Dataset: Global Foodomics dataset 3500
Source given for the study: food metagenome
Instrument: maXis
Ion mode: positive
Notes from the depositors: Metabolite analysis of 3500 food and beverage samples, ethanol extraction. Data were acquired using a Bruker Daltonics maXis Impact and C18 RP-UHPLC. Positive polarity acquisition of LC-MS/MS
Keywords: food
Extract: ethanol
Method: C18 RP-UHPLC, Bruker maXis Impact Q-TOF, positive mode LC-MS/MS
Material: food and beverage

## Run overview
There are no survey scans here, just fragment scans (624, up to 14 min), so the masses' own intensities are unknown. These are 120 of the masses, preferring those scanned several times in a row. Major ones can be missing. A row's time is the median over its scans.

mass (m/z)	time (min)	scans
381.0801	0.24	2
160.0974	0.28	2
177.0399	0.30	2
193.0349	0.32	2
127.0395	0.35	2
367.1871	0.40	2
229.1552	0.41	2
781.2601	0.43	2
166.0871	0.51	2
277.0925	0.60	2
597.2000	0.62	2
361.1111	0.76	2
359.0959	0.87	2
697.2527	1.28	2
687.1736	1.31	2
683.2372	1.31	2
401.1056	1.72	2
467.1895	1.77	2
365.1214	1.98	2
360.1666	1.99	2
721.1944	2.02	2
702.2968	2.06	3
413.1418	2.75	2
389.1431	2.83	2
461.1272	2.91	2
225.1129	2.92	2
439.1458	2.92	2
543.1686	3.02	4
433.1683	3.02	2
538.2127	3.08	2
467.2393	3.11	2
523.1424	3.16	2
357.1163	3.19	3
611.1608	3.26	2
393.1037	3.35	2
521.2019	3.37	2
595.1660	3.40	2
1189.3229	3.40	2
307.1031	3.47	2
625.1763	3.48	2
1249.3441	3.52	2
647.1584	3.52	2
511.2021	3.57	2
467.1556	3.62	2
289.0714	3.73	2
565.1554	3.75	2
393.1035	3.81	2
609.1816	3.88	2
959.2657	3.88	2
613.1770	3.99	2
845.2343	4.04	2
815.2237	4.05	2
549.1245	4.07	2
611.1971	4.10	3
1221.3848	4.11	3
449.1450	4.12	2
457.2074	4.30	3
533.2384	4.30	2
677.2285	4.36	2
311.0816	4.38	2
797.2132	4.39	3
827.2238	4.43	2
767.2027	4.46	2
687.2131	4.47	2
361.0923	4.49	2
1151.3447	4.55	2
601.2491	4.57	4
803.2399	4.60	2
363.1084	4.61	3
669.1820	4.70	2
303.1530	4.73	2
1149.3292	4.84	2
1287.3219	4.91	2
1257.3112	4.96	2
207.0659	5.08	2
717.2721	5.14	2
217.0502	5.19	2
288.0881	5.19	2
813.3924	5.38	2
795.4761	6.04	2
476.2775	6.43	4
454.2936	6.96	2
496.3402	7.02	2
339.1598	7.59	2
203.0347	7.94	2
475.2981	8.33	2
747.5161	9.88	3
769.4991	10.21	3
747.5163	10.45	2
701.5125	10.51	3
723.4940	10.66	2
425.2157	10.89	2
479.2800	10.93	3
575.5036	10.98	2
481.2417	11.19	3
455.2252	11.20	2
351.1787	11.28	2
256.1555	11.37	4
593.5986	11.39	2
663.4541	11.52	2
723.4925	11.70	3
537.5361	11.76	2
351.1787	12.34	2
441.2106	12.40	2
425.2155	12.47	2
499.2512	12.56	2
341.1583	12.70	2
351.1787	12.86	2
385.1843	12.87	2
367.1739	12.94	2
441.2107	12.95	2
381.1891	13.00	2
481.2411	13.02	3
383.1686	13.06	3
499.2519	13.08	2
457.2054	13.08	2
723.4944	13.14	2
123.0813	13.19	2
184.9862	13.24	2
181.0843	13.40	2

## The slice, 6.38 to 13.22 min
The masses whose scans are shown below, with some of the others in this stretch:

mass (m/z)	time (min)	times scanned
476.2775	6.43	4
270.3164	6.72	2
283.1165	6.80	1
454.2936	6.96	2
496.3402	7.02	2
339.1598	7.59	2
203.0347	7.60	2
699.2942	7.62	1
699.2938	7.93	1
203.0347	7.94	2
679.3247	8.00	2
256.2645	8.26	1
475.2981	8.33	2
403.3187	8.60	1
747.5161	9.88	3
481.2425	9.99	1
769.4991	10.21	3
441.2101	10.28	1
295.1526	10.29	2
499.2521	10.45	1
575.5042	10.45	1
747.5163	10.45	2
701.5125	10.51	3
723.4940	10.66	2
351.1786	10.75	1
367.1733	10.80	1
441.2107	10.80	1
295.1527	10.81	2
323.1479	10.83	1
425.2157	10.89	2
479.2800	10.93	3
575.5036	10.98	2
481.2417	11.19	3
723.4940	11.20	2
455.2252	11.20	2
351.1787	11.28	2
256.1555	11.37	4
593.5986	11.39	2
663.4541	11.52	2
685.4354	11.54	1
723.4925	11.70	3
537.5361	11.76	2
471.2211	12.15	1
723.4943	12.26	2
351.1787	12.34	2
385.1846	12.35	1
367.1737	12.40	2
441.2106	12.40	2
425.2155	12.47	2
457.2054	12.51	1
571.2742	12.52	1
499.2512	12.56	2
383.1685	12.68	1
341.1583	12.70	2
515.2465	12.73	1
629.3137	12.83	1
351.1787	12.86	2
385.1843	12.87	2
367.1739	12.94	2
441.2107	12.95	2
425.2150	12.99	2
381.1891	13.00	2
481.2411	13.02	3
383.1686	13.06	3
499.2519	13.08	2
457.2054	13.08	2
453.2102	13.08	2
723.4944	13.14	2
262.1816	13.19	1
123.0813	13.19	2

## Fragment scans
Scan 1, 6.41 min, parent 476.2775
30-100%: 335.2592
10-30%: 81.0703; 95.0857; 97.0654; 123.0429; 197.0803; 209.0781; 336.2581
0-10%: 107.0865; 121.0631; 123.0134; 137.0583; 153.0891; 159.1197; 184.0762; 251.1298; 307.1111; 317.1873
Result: Tentative composition C23H43NO7P+. Likely class: Glycerophospholipids.
Peak formulas, by exact mass: 335.2592 C21H35O3+ loss of C2H8NO4P; 317.1873 C16H30O4P+ loss of C7H13NO3; 251.1298 C14H19O4+; 197.0803 C10H13O4+; 184.0762 C12H10NO+; 107.0865 C8H11+; 97.0654 C6H9O+; 95.0857 C7H11+; 81.0703 C6H9+

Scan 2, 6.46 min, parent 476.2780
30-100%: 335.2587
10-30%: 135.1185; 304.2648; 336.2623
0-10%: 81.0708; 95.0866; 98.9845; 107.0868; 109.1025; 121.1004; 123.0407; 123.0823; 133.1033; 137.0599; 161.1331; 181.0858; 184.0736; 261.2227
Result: Ion formula C23H43NO7P+; adduct and structure open. Likely class: Glycerophospholipids.
Peak formulas, by exact mass: 335.2587 C21H35O3+ loss of C2H8NO4P; 304.2648 C20H34NO+ loss of C3H9O6P; 261.2227 C18H29O+; 184.0736 C5H15NO4P+; 181.0858 C10H13O3+; 161.1331 C12H17+; 137.0599 C8H9O2+; 135.1185 C10H15+; 123.0823 C8H11O+; 109.1025 C8H13+; 107.0868 C8H11+; 98.9845 H4O4P+; 95.0866 C7H11+; 81.0708 C6H9+

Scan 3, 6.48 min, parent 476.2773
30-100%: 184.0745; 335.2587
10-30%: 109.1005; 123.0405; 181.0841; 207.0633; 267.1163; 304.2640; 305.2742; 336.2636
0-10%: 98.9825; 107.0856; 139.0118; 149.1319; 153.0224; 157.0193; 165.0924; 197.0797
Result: Tentative composition C23H43NO7P+.
Peak formulas, by exact mass: 335.2587 C21H35O3+ loss of C2H8NO4P; 304.2640 C20H34NO+ loss of C3H9O6P; 184.0745 C5H15NO4P+; 165.0924 C10H13O2+; 149.1319 C11H17+; 109.1005 C8H13+; 107.0856 C8H11+

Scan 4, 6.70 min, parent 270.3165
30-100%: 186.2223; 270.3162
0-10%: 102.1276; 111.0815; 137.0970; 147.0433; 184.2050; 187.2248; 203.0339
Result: Ion formula C18H40N+; adduct and structure open. A better scan would help confirm this.
Peak formulas, by exact mass: 270.3162 C18H40N+ (precursor); 186.2223 C12H28N+ loss of C6H12; 102.1276 C6H16N+ loss of C12H24

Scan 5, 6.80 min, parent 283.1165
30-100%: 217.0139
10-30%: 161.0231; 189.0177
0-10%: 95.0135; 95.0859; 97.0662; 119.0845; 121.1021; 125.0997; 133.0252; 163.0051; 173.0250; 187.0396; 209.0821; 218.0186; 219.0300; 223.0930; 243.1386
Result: Low-mass fragments fit 121.1021 C9H13+, 97.0662 C6H9O+. No formula scored well. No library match.

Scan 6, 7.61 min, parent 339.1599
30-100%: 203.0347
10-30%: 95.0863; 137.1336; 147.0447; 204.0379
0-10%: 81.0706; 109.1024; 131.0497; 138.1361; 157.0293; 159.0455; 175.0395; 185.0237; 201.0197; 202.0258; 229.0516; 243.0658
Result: [M+H]+ of C21H22O4; probably 8-geranyloxypsoralen, CC(C)=CCCC(C)=CCOc1c2occc2cc2ccc(=O)oc12 or a near isomer. Likely class: Coumarins and derivatives.
Peak formulas, by exact mass: 243.0658 C14H11O4+ loss of C7H12; 203.0347 C11H7O4+ loss of C10H16; 175.0395 C10H7O3+ loss of C11H16O; 147.0447 C9H7O2+ loss of C12H16O2; 137.1336 C10H17+; 95.0863 C7H11+; 81.0706 C6H9+
Chance of each structure for C21H22O4 [M+H]+: 8-geranyloxypsoralen, CC(C)=CCCC(C)=CCOc1c2occc2cc2ccc(=O)oc12 0.26; CC1=C(COc2c3occc3cc3ccc(=O)oc23)CC(C)(C)CC1 0.08; none of these 0.66

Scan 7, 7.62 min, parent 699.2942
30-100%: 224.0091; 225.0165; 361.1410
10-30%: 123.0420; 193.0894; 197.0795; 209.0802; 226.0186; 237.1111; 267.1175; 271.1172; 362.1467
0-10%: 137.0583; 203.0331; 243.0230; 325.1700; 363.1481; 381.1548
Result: Elutes with scan 6, and the two masses fit one molecule, C21H22O4, as [M+H]+ there and [2M+Na]+ here. The ion is then C42H44NaO8+.
Peak formulas, by exact mass: 361.1410 C21H22NaO4+; 237.1111 C11H18NaO4+; 225.0165 C11H6NaO4+; 203.0331 C9H8NaO4+; 197.0795 C8H14NaO4+; 137.0583 C6H10NaO2+; 123.0420 C5H8NaO2+

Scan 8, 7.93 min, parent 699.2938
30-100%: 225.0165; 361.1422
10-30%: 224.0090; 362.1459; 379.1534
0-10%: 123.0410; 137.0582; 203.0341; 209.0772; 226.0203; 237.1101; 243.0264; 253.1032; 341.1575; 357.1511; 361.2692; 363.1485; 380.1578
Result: Ion formula C42H44NaO8+; adduct and structure open.
Peak formulas, by exact mass: 225.0165 C11H6NaO4+; 203.0341 C11H7O4+; 123.0410 C5H8NaO2+

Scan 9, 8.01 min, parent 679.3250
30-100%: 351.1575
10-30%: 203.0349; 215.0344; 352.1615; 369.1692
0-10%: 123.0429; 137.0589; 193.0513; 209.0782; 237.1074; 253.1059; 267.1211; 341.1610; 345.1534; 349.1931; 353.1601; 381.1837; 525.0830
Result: Tentative composition C40H48NaO8+.
Peak formulas, by exact mass: 351.1575 C20H24NaO4+; 253.1059 C11H18NaO5+; 215.0344 C12H7O4+; 209.0782 C9H14NaO4+; 203.0349 C11H7O4+; 137.0589 C6H10NaO2+; 123.0429 C5H8NaO2+

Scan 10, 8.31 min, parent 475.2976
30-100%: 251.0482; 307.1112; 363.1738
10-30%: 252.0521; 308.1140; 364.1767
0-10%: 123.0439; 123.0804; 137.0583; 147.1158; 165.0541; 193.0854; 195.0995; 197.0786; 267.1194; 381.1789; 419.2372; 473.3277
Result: C28H44O4P+; most likely C28H43O4P as [M+H]+. No structure assigned. Likely class: Organic phosphoric acids and derivatives.
Peak formulas, by exact mass: 419.2372 C24H36O4P+ loss of C4H8; 363.1738 C20H28O4P+ loss of C8H16; 307.1112 C16H20O4P+ loss of C12H24

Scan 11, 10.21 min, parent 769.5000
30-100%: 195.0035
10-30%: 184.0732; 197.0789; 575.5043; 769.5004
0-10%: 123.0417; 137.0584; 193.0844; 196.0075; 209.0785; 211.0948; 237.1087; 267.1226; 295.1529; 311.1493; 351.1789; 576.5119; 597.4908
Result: C40H75NaO10P+; most likely C40H75O10P as [M+Na]+. No structure assigned. Likely class: Glycerophospholipids.
Peak formulas, by exact mass: 769.5004 C40H75NaO10P+ (precursor); 351.1789 C17H28NaO6+; 295.1529 C14H24NaO5+; 211.0948 C9H16NaO4+; 209.0785 C9H14NaO4+; 197.0789 C8H14NaO4+; 195.0035 C3H9NaO6P+; 193.0844 C9H14NaO3+; 137.0584 C6H10NaO2+; 123.0417 C5H8NaO2+

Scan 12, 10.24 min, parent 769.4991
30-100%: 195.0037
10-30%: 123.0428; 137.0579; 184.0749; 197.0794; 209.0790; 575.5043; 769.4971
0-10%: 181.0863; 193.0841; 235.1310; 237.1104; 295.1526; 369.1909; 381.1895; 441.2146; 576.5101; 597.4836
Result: C40H75NaO10P+; most likely C40H75O10P as [M+Na]+. No structure assigned.
Peak formulas, by exact mass: 769.4971 C40H75NaO10P+ (precursor); 295.1526 C14H24NaO5+; 237.1104 C11H18NaO4+; 235.1310 C12H20NaO3+; 209.0790 C9H14NaO4+; 197.0794 C8H14NaO4+; 195.0037 C3H9NaO6P+; 193.0841 C9H14NaO3+; 181.0863 C10H13O3+; 137.0579 C6H10NaO2+; 123.0428 C5H8NaO2+

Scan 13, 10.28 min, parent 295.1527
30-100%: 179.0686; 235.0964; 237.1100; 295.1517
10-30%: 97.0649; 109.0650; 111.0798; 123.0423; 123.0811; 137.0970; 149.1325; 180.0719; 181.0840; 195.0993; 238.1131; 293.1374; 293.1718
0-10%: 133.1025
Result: Tentative composition C16H23O5+. This spectrum alone may not be enough to confirm it.

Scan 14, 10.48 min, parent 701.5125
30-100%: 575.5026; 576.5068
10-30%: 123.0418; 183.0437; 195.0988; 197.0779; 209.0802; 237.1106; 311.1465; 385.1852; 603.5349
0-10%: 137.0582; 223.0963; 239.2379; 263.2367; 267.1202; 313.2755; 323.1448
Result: Tentatively CCCCCC=CCC=CCCCCCCCC(=O)OCC(COP(=O)(O)OCC)OC(=O)CCCCCCCCCCCCCCC or a related isomer (C39H73O8P, [M+H]+).
Peak formulas, by exact mass: 603.5349 C39H71O4+ loss of H3PO4; 575.5026 C37H67O4+ loss of C2H7O4P; 313.2755 C19H37O3+; 263.2367 C18H31O+; 239.2379 C16H31O+; 223.0963 C12H15O4+; 209.0802 C11H13O4+

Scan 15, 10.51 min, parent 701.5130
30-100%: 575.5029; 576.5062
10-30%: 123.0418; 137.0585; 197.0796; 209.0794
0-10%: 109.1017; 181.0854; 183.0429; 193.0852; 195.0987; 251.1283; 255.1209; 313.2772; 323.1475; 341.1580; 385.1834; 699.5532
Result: Tentatively CCCCCC=CCC=CCCCCCCCC(=O)OCC(COP(=O)(O)OCC)OC(=O)CCCCCCCCCCCCCCC or a related isomer (C39H73O8P, [M+H]+). Likely class: Glycerophospholipids.
Peak formulas, by exact mass: 575.5029 C37H67O4+ loss of C2H7O4P; 313.2772 C19H37O3+; 251.1283 C14H19O4+; 193.0852 C11H13O3+; 183.0429 C5H12O5P+; 181.0854 C10H13O3+; 109.1017 C8H13+

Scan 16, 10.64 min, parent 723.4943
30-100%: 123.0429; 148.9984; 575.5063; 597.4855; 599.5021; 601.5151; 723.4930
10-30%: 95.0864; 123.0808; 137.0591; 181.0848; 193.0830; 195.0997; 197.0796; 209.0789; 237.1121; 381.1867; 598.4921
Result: Tentative composition C39H73NaO8P+. A better scan would help confirm this.
Peak formulas, by exact mass: 723.4930 C39H73NaO8P+ (precursor); 599.5021 C37H68NaO4+ loss of C2H5O4P; 209.0789 C9H14NaO4+; 197.0796 C8H14NaO4+; 195.0997 C9H16NaO3+; 193.0830 C9H14NaO3+; 181.0848 C8H14NaO3+; 148.9984 C2H7NaO4P+; 123.0808 C8H11O+; 123.0429 C5H8NaO2+; 95.0864 C7H11+
Chance of each structure for C39H73O8P [M+Na]+: 1-palmitoyl-2-linoleoyl-glycero-3-phosphoethanol, CCCCCC=CCC=CCCCCCCCC(=O)OC(COC(=O)CCCCCCCCCCCCCCC)COP(=O)(O)OCC 0.12; CCCCC=CCC=CCCCCCCCC(=O)OC(COC(=O)CCCCCCCCCCCCCCCC)COP(=O)(O)OCC 0.08; CCCCCC=CCC=CCCCCCCCC(=O)OC(COC(=O)C(C)CCCCCCCCCCCCC)COP(=O)(O)OCC 0.07; CCCC=CCC=CCCCCCCCC(=O)OC(COC(=O)CCCCCCCCCCCCCCCCC)COP(=O)(O)OCC 0.06; none of these 0.67

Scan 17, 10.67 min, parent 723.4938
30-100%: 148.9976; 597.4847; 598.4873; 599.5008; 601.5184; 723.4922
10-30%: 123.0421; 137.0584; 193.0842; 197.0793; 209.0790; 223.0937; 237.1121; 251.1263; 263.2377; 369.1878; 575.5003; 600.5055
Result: Tentatively 1-palmitoyl-2-linoleoyl-glycero-3-phosphoethanol, CCCCCC=CCC=CCCCCCCCC(=O)OC(COC(=O)CCCCCCCCCCCCCCC)COP(=O)(O)OCC or a related isomer (C39H73O8P, [M+Na]+).
Peak formulas, by exact mass: 723.4922 C39H73NaO8P+ (precursor); 601.5184 C37H70NaO4+ loss of C2H3O4P; 599.5008 C37H68NaO4+ loss of C2H5O4P; 251.1263 C12H20NaO4+; 223.0937 C10H16NaO4+; 209.0790 C9H14NaO4+; 197.0793 C8H14NaO4+; 193.0842 C9H14NaO3+; 148.9976 C2H7NaO4P+; 137.0584 C6H10NaO2+; 123.0421 C5H8NaO2+
Chance of each structure for C39H73O8P [M+Na]+: 1-palmitoyl-2-linoleoyl-glycero-3-phosphoethanol, CCCCCC=CCC=CCCCCCCCC(=O)OC(COC(=O)CCCCCCCCCCCCCCC)COP(=O)(O)OCC 0.21; CCCCC=CCC=CCCCCCCCC(=O)OC(COC(=O)CCCCCCCCCCCCCCCC)COP(=O)(O)OCC 0.05; CCCC=CCC=CCCCCCCCC(=O)OC(COC(=O)CCCCCCCCCCCCCCCCC)COP(=O)(O)OCC 0.05; CCCCCC=CCC=CCCCCCCCC(=O)OC(COC(=O)C(C)CCCCCCCCCCCCC)COP(=O)(O)OCC 0.04; none of these 0.65

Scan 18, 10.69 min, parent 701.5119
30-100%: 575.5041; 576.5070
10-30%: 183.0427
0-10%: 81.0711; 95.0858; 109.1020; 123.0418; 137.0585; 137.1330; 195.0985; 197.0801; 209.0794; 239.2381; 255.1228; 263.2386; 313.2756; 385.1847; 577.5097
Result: Tentatively CCCCCC=CCC=CCCCCCCCC(=O)OCC(COP(=O)(O)OCC)OC(=O)CCCCCCCCCCCCCCC or a related isomer (C39H73O8P, [M+H]+). Likely class: Glycerophospholipids.
Peak formulas, by exact mass: 575.5041 C37H67O4+ loss of C2H7O4P; 313.2756 C19H37O3+; 263.2386 C18H31O+; 255.1228 C13H19O5+; 239.2381 C16H31O+; 197.0801 C10H13O4+; 183.0427 C5H12O5P+; 137.1330 C10H17+; 109.1020 C8H13+; 95.0858 C7H11+; 81.0711 C6H9+

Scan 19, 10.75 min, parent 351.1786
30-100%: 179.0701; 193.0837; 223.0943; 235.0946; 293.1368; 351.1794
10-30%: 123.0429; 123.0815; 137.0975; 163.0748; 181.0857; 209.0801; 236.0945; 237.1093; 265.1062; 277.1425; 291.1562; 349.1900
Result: C17H28NaO6+; most likely C17H28O6 as [M+Na]+. No structure assigned.
Peak formulas, by exact mass: 351.1794 C17H28NaO6+ (precursor); 293.1368 C14H22NaO5+ loss of C3H6O; 291.1562 C15H24NaO4+ loss of C2H4O2; 237.1093 C11H18NaO4+ loss of C6H10O2; 235.0946 C11H16NaO4+ loss of C6H12O2; 223.0943 C10H16NaO4+ loss of C7H12O2; 193.0837 C9H14NaO3+ loss of C8H14O3; 137.0975 C9H13O+; 123.0815 C8H11O+; 123.0429 C5H8NaO2+

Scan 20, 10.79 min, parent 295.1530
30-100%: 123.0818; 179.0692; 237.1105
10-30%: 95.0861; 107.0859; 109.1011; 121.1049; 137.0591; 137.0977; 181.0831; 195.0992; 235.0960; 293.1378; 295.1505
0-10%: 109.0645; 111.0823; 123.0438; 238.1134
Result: Tentative composition C16H23O5+. This spectrum alone may not be enough to confirm it.

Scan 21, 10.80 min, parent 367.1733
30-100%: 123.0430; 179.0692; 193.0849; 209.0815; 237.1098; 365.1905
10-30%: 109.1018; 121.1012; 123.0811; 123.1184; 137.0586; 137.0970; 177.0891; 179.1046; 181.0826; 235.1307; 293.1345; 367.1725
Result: Tentative composition C17H28NaO7+. This spectrum alone may not be enough to confirm it.
Peak formulas, by exact mass: 367.1725 C17H28NaO7+ (precursor); 237.1098 C11H18NaO4+ loss of C6H10O3; 235.1307 C12H20NaO3+ loss of C5H8O4; 209.0815 C11H13O4+; 193.0849 C9H14NaO3+ loss of C8H14O4; 179.1046 C9H16NaO2+ loss of C8H12O5; 179.0692 C8H12NaO3+ loss of C9H16O4; 177.0891 C9H14NaO2+ loss of C8H14O5; 137.0970 C9H13O+; 137.0586 C6H10NaO2+; 123.1184 C9H15+; 123.0811 C8H11O+; 123.0430 C5H8NaO2+; 121.1012 C9H13+; 109.1018 C8H13+

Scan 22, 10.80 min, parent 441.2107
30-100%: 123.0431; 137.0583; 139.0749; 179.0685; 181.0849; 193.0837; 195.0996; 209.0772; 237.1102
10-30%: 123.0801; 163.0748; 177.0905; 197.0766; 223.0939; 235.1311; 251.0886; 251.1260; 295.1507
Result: Tentative composition C20H34NaO9+. A better scan would help confirm this.
Peak formulas, by exact mass: 295.1507 C14H24NaO5+ loss of C6H10O4; 251.1260 C12H20NaO4+ loss of C8H14O5; 251.0886 C11H16NaO5+ loss of C9H18O4; 237.1102 C11H18NaO4+; 235.1311 C12H20NaO3+; 223.0939 C10H16NaO4+; 195.0996 C9H16NaO3+; 193.0837 C9H14NaO3+; 181.0849 C8H14NaO3+; 179.0685 C8H12NaO3+; 139.0749 C8H11O2+; 137.0583 C6H10NaO2+; 123.0801 C8H11O+; 123.0431 C5H8NaO2+

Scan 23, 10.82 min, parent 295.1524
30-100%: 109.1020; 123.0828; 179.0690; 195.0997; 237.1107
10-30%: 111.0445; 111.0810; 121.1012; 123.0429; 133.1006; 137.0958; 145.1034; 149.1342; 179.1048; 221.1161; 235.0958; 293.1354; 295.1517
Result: Tentative composition C16H23O5+. This spectrum alone may not be enough to confirm it.

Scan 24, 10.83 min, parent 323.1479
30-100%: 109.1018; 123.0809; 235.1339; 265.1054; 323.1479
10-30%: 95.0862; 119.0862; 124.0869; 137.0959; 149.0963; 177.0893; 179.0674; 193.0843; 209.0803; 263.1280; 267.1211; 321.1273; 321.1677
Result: Precursor loses C2H4O2 to 263.1280, C6H10O4 to 177.0893. Low-mass fragments fit 119.0862 C9H11+, 109.1018 C8H13+, 95.0862 C7H11+. Ranked ion formulas (unconfirmed): C15H24NaO6+ 0.09. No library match.

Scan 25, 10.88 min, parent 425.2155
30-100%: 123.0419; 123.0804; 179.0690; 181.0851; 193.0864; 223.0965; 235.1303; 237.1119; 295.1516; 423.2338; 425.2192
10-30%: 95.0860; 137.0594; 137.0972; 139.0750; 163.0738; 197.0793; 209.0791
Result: C20H34NaO8+; most likely C20H34O8 as [M+Na]+. No structure assigned.
Peak formulas, by exact mass: 425.2192 C20H34NaO8+ (precursor); 295.1516 C14H24NaO5+ loss of C6H10O3; 235.1303 C12H20NaO3+ loss of C8H14O5; 209.0791 C9H14NaO4+; 197.0793 C8H14NaO4+; 193.0864 C11H13O3+; 181.0851 C8H14NaO3+; 179.0690 C8H12NaO3+; 163.0738 C8H12NaO2+; 139.0750 C8H11O2+; 137.0972 C9H13O+; 137.0594 C8H9O2+; 123.0804 C8H11O+; 123.0419 C5H8NaO2+; 95.0860 C7H11+

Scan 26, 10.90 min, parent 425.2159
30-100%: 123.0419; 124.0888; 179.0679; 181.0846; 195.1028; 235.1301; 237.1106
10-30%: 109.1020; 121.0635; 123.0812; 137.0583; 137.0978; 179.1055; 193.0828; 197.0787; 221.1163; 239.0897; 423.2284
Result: C20H34NaO8+; most likely C20H34O8 as [M+Na]+. No structure assigned.
Peak formulas, by exact mass: 239.0897 C10H16NaO5+ loss of C10H18O3; 237.1106 C11H18NaO4+ loss of C9H16O4; 235.1301 C12H20NaO3+ loss of C8H14O5; 221.1163 C11H18NaO3+; 197.0787 C8H14NaO4+; 195.1028 C11H15O3+; 193.0828 C9H14NaO3+; 181.0846 C8H14NaO3+; 179.1055 C9H16NaO2+; 179.0679 C8H12NaO3+; 137.0978 C9H13O+; 137.0583 C6H10NaO2+; 123.0812 C8H11O+; 123.0419 C5H8NaO2+; 121.0635 C6H10NaO+; 109.1020 C8H13+

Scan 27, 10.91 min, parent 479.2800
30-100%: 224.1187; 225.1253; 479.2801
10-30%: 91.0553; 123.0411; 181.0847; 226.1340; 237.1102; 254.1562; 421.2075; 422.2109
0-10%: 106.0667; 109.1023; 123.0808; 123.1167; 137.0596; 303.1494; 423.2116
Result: Low-mass fragments fit 109.1023 C8H13+, 106.0667 C7H8N+, 91.0553 C7H7+. No formula scored well. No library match.

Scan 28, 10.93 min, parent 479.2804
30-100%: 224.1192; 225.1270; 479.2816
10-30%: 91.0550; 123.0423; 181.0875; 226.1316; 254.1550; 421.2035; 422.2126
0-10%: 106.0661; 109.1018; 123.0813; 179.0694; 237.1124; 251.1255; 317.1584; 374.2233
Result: Low-mass fragments fit 109.1018 C8H13+, 106.0661 C7H8N+, 91.0550 C7H7+. No formula scored well. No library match.

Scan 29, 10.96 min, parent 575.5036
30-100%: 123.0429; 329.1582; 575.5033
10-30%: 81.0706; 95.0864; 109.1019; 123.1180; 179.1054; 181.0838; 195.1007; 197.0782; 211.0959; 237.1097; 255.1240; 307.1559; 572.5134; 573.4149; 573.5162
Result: Tentative composition C37H67O4+. Another ion of the same compound would help confirm this.

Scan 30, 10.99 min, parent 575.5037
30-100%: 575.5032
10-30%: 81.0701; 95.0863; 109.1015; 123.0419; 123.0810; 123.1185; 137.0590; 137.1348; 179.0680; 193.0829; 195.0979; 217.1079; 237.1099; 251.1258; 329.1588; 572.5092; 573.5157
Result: Tentative composition C37H67O4+. Another ion of the same compound would help confirm this.

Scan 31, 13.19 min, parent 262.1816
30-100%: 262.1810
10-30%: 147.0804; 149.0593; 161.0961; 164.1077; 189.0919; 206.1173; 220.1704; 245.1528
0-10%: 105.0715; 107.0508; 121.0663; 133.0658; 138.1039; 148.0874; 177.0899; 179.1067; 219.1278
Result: Ion formula C16H24NO2+; adduct and structure open.
Peak formulas, by exact mass: 262.1810 C16H24NO2+ (precursor); 245.1528 C16H21O2+ loss of NH3; 220.1704 C14H22NO+ loss of C2H2O; 206.1173 C12H16NO2+ loss of C4H8; 189.0919 C12H13O2+ loss of C4H11N; 179.1067 C11H15O2+ loss of C5H9N; 164.1077 C10H14NO+ loss of C6H10O; 161.0961 C11H13O+ loss of C5H11NO; 149.0593 C9H9O2+ loss of C7H15N; 147.0804 C10H11O+ loss of C6H13NO; 133.0658 C9H9O+ loss of C7H15NO; 121.0663 C8H9O+ loss of C8H15NO; 107.0508 C7H7O+ loss of C9H17NO; 105.0715 C8H9+ loss of C8H15NO2

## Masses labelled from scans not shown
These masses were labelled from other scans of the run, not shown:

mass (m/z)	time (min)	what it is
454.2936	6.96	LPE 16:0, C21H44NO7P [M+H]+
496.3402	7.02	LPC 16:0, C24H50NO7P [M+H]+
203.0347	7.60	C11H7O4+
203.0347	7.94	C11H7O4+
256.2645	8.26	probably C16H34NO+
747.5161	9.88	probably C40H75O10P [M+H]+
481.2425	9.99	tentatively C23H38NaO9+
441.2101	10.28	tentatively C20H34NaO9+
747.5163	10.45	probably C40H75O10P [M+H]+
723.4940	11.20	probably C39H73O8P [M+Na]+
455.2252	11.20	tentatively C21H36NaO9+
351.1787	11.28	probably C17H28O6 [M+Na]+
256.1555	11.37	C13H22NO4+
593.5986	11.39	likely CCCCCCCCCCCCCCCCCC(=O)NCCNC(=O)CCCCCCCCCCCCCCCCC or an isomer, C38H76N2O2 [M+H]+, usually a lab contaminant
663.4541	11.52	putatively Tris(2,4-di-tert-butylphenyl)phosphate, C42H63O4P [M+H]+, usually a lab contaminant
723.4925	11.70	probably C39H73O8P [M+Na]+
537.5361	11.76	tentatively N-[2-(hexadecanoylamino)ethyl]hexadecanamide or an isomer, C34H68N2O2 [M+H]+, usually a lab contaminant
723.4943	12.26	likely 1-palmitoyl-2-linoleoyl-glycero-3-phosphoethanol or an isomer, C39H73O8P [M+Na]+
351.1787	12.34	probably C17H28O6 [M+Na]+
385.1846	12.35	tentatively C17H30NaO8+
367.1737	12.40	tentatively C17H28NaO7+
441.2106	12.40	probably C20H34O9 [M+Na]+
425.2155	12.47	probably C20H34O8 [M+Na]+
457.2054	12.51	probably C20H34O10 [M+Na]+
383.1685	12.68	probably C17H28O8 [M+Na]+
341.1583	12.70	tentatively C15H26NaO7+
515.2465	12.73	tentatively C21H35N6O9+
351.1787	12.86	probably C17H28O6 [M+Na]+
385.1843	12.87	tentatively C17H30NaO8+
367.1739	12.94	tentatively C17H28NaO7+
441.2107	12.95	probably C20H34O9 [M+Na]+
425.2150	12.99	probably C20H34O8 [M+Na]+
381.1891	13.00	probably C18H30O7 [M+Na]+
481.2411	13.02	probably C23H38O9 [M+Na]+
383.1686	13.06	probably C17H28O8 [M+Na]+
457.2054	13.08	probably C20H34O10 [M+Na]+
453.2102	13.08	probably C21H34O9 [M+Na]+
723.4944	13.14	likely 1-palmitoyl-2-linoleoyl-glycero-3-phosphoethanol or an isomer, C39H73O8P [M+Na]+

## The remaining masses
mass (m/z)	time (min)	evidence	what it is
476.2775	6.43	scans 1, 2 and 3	tentatively C23H43NO7P+
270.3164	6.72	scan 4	probably C18H40N+
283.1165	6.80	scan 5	unknown
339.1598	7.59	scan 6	likely 8-geranyloxypsoralen or an isomer, C21H22O4 [M+H]+
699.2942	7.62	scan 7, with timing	probably [2M+Na]+ of the molecule that gives 339.1598 (likely 8-geranyloxypsoralen or an isomer)
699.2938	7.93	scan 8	C42H44NaO8+
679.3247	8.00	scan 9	tentatively C40H48NaO8+
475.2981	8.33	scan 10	probably C28H43O4P [M+H]+
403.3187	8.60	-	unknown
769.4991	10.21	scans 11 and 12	probably C40H75O10P [M+Na]+
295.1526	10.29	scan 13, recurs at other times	tentatively C16H23O5+ (perhaps background, or a peak's tail)
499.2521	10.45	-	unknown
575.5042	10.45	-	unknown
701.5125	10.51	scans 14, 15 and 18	tentatively CCCCCC=CCC=CCCCCCCCC(=O)OCC(COP(=O)(O)OCC)OC(=O)CCCCCCCCCCCCCCC or an isomer, C39H73O8P [M+H]+
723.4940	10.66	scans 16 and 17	tentatively 1-palmitoyl-2-linoleoyl-glycero-3-phosphoethanol or an isomer, C39H73O8P [M+Na]+
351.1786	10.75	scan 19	probably C17H28O6 [M+Na]+
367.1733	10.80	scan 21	tentatively C17H28NaO7+
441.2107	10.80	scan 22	tentatively C20H34NaO9+
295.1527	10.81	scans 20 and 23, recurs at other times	tentatively C16H23O5+ (perhaps background, or a peak's tail)
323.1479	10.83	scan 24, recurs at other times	unknown (perhaps background, or a peak's tail)
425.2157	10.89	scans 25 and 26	probably C20H34O8 [M+Na]+
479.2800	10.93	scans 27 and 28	unknown
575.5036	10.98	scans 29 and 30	tentatively C37H67O4+
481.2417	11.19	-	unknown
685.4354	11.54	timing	probably [M+Na]+ of the molecule that gives 663.4541 (putatively Tris(2,4-di-tert-butylphenyl)phosphate), usually a lab contaminant
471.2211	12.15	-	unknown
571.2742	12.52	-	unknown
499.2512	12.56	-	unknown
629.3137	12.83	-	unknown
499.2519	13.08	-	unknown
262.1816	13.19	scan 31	C16H24NO2+
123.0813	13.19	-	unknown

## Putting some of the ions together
- At 7.59 min, 2 masses probably come from one molecule, likely 8-geranyloxypsoralen or an isomer (C21H22O4): 339.1598 [M+H]+ and 699.2942 [2M+Na]+.
- At 11.52 min, 2 masses probably come from one molecule, putatively Tris(2,4-di-tert-butylphenyl)phosphate (C42H63O4P), usually a lab contaminant: 663.4541 [M+H]+ and 685.4354 [M+Na]+.